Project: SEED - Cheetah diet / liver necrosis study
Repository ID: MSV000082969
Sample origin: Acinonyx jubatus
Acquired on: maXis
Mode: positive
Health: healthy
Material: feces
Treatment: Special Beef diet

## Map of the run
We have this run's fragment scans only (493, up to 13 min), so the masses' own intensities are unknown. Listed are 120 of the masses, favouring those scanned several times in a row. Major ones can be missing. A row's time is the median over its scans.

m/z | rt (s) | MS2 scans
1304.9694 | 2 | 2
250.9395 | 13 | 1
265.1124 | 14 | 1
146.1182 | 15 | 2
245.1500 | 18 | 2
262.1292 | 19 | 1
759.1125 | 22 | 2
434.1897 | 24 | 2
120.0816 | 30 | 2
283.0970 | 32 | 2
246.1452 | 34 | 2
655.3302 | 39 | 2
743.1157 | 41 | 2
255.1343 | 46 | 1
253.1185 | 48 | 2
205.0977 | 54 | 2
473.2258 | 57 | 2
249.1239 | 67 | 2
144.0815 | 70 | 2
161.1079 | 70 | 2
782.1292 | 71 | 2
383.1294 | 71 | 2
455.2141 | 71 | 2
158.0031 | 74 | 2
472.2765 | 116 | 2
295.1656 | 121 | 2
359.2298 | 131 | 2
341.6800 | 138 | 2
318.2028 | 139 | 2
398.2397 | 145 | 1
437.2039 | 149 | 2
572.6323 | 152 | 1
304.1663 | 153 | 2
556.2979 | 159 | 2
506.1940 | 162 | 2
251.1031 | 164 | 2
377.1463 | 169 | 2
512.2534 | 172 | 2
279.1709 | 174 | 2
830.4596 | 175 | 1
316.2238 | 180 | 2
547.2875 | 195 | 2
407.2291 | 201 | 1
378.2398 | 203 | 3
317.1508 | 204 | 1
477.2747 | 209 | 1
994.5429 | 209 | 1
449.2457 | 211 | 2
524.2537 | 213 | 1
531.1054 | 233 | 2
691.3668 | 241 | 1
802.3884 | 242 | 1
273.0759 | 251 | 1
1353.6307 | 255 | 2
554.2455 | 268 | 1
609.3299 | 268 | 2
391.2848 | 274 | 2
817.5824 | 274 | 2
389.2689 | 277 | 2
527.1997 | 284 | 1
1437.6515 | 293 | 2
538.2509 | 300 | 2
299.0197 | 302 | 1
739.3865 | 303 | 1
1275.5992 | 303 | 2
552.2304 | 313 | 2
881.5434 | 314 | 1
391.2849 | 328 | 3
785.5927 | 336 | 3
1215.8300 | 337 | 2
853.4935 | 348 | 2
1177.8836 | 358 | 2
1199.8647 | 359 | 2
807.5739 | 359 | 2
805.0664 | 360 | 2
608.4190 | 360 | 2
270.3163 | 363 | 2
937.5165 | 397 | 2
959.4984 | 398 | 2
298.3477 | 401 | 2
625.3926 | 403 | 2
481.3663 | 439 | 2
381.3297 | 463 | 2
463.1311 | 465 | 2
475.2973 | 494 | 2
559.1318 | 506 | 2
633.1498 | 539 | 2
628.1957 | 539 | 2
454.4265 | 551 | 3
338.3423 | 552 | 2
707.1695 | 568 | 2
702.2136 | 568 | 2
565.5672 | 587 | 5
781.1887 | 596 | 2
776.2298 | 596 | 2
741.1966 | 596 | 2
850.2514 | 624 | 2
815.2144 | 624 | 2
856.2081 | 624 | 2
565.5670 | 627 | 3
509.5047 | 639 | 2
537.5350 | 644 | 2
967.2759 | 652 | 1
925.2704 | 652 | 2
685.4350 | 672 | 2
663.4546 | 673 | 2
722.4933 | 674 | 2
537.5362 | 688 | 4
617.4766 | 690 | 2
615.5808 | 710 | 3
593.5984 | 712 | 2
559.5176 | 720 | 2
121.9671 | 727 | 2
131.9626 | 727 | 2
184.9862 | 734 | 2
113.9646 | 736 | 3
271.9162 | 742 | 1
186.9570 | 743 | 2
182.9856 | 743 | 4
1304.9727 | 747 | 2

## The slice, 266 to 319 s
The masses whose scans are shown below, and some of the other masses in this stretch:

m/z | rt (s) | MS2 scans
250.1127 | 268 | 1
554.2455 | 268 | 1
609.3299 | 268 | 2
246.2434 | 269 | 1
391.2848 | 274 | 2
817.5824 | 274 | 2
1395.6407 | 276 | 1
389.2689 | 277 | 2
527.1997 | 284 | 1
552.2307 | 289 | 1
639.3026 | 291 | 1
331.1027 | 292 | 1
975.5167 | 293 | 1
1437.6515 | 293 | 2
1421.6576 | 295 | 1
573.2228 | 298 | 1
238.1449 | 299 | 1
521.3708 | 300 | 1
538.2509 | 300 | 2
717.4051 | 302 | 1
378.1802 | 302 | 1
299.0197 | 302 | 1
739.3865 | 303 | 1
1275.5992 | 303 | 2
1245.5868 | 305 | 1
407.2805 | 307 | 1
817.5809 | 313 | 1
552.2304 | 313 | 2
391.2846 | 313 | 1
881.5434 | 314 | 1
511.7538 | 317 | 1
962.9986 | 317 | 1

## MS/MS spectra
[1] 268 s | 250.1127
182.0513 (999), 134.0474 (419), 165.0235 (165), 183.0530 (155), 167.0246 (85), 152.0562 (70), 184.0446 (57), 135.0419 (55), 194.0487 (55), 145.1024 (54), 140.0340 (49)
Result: Mass differences fit C5H8 to 182.0513. Low-mass fragments fit 145.1024 C11H13+.

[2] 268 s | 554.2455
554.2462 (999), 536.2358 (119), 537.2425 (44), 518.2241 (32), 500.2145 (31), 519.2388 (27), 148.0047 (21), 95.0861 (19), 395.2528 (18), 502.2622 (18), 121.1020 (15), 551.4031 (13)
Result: Mass differences fit H2O to 536.2358, 2 H2O to 518.2241, 3 H2O to 500.2145. Ranked ion formulas (unconfirmed): C23H40NO14+, score 0.84. The first would be C23H39NO14 as [M+H]+. Assuming C23H40NO14+: assigned product ions: 536.2358 C23H38NO13+, 518.2241 C23H36NO12+, 500.2145 C23H34NO11+, 121.1020 C9H13+, 95.0861 C7H11+.

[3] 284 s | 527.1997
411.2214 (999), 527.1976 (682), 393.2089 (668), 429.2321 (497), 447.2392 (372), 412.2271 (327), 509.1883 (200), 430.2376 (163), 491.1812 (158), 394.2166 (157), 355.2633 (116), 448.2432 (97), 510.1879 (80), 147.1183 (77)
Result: Mass differences fit 2 H2O to 491.1812. Low-mass fragments fit 147.1183 C11H15+. Ranked ion formulas (unconfirmed): C23H35N4O6S2+, score 0.13.

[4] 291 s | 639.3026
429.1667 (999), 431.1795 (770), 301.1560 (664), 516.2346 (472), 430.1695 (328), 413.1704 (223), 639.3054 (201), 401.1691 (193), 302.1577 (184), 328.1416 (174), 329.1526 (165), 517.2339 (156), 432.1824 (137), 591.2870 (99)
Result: Ranked ion formulas (unconfirmed): C33H43N4O9+, score 0.17.

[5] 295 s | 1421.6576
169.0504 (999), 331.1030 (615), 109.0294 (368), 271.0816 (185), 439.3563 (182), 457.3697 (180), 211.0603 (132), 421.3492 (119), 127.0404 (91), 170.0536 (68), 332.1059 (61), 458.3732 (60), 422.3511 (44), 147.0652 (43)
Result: Low-mass fragments fit 127.0404 C6H7O3+, 109.0294 C6H5O2+.

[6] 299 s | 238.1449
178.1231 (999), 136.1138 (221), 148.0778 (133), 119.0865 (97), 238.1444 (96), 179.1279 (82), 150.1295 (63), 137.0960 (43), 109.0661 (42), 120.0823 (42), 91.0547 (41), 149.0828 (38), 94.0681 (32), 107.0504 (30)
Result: C13H20NO3+; most likely C13H19NO3 as [M+H]+. No structure assigned. Confidence 0.86.
Fragment ions: m/z 238.1444 C13H20NO3+ (precursor); m/z 178.1231 C11H16NO+ (loss of C2H4O2); m/z 150.1295 C10H16N+ (loss of C3H4O3); m/z 137.0960 C9H13O+; m/z 136.1138 C9H14N+; m/z 120.0823 C8H10N+; m/z 119.0865 C9H11+; m/z 109.0661 C7H9O+; m/z 91.0547 C7H7+

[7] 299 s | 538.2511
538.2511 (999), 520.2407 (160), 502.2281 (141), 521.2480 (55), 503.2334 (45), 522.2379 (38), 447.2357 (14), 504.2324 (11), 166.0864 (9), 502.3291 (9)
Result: Ion formula probably C30H34F2N3O4+. This scan alone may not settle the call. Confidence 0.62.
Chance of each structure for C30H33F2N3O4 [M+H]+: CC(C)(O)c1ccc(CN2CCC(c3ccc4ncc(C5CCC(=O)NC5=O)cc4c3F)C(C)(O)C2)cc1F (0.17); Cc1cccc(C(F)F)c1Oc1ccc(C(C)(C)O)cc1-c1cn(C)c(=O)c2[nH]c(C(=O)NC(C)(C)C)cc12 (0.04); not listed (0.79)
Fragment ions: m/z 538.2511 C30H34F2N3O4+ (precursor); m/z 522.2379 C30H32F2N2O4+•; m/z 521.2480 C30H33F2N3O3+•; m/z 520.2407 C30H32F2N3O3+ (loss of H2O); m/z 502.2281 C30H31FN2O4+•; m/z 166.0864 C9H12NO2+

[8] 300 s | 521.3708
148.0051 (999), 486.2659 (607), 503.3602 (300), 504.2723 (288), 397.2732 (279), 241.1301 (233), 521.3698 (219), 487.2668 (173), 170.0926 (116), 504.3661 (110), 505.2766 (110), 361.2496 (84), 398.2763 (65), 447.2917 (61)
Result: Ion formula C28H49N4O5+; adduct and structure open. This scan alone may not settle the call. Much of the strong signal is not assigned to this ion.

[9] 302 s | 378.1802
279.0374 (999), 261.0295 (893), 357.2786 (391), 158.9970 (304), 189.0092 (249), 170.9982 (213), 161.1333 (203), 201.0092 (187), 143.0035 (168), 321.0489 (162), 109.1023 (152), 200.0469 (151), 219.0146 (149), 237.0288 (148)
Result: Low-mass fragments fit 161.1333 C12H17+, 109.1023 C8H13+.

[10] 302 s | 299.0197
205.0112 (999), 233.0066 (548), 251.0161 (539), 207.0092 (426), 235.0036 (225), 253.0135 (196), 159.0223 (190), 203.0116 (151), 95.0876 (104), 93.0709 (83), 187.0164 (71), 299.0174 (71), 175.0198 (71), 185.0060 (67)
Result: Likely metal adduct ion. Confidence 0.55.

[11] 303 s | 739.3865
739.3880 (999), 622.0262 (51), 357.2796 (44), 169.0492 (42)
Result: Ion formula C36H60NaO14+; adduct and structure open. This ion alone may not settle the call.

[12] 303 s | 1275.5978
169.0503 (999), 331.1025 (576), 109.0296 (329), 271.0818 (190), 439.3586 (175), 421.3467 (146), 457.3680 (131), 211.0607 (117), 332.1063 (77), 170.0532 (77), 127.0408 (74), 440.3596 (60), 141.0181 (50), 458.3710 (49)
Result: Likely Soyasaponin Af, CC(=O)OCC1OC(OC2C(O)COC(OC3C(O)C(C)(C)CC4C5=CCC6C7(C)CCC(OC8OC(C(=O)O)C(O)C(O)C8OC8OC(CO)C(O)C(O)C8O)C(C)(CO)C7CCC6(C)C5(C)CCC43C)C2O)C(OC(C)=O)C(OC(C)=O)C1OC(C)=O or a close isomer (C61H94O28, [M+H]+). Confidence 0.78. Likely class: Organooxygen compounds.
Fragment ions: m/z 457.3680 C30H49O3+; m/z 439.3586 C30H47O2+; m/z 421.3467 C30H45O+; m/z 331.1025 C14H19O9+; m/z 271.0818 C12H15O7+; m/z 211.0607 C10H11O5+; m/z 169.0503 C8H9O4+; m/z 141.0181 C6H5O4+; m/z 109.0296 C6H5O2+

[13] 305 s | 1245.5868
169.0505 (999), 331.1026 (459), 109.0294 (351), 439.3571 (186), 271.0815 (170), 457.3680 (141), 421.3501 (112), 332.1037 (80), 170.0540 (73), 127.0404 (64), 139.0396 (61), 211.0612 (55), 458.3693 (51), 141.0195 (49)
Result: [M+H]+ of C60H92O27; a weak lead is Soyasaponin Ah, CC(=O)OCC1OC(OC2C(O)COC(OC3C(O)C(C)(C)CC4C5=CCC6C7(C)CCC(OC8OC(C(=O)O)C(O)C(O)C8OC8OCC(O)C(O)C8O)C(C)(CO)C7CCC6(C)C5(C)CCC43C)C2O)C(OC(C)=O)C(OC(C)=O)C1OC(C)=O or something close to it. Confidence 0.69. Likely class: Prenol lipids.
Fragment ions: m/z 457.3680 C30H49O3+; m/z 439.3571 C30H47O2+; m/z 421.3501 C30H45O+; m/z 331.1026 C14H19O9+; m/z 271.0815 C12H15O7+; m/z 211.0612 C10H11O5+; m/z 169.0505 C8H9O4+; m/z 141.0195 C6H5O4+; m/z 139.0396 C7H7O3+; m/z 127.0404 C6H7O3+; m/z 109.0294 C6H5O2+

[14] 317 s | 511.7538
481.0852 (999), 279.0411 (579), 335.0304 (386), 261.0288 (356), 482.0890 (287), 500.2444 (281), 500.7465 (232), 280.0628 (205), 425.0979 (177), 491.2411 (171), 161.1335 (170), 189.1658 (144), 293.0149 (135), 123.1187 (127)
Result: Low-mass fragments fit 161.1335 C12H17+.

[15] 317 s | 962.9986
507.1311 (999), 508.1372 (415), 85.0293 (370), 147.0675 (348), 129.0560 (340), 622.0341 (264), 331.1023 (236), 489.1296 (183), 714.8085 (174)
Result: Low-mass fragments fit 129.0560 C6H9O3+, 85.0293 C4H5O2+.

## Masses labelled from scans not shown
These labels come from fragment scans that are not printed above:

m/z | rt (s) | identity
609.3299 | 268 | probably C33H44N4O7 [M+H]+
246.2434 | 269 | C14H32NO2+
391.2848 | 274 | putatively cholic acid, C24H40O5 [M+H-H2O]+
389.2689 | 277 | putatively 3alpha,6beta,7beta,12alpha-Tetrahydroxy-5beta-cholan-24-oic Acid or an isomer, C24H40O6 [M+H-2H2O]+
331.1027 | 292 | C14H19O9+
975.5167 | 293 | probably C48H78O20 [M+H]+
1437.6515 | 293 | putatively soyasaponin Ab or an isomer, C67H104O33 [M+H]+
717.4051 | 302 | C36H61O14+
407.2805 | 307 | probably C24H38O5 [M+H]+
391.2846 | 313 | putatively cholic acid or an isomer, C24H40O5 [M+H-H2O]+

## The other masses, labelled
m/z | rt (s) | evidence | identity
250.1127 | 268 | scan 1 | unassigned
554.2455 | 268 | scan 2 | unassigned
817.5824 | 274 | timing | probably [2M+H]+ of the molecule that gives 391.2848 (putatively cholic acid)
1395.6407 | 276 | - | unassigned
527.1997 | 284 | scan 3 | unassigned
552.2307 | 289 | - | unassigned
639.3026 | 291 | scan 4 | unassigned
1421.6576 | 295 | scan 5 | unassigned
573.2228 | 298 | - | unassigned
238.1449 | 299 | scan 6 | probably C13H19NO3 [M+H]+
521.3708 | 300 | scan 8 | probably C28H49N4O5+ (the spectrum may be mixed)
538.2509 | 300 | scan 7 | tentatively C30H34F2N3O4+
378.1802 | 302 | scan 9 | unassigned
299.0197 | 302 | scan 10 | probably a metal adduct ion
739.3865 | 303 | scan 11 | probably C36H60NaO14+
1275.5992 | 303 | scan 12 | likely Soyasaponin Af or an isomer, C61H94O28 [M+H]+
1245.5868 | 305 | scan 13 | tentatively Soyasaponin Ah or an isomer, C60H92O27 [M+H]+
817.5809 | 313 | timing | probably [2M+H]+ of the molecule that gives 391.2846 (putatively cholic acid or an isomer)
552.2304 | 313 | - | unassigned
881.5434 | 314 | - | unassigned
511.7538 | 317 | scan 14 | unassigned
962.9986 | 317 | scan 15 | unassigned

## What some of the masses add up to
- At 274 s, 2 masses probably come from one molecule, putatively cholic acid (C24H40O5): 391.2848 [M+H-H2O]+ and 817.5824 [2M+H]+.
- At 313 s, 2 masses probably come from one molecule, putatively cholic acid or an isomer (C24H40O5): 391.2846 [M+H-H2O]+ and 817.5809 [2M+H]+.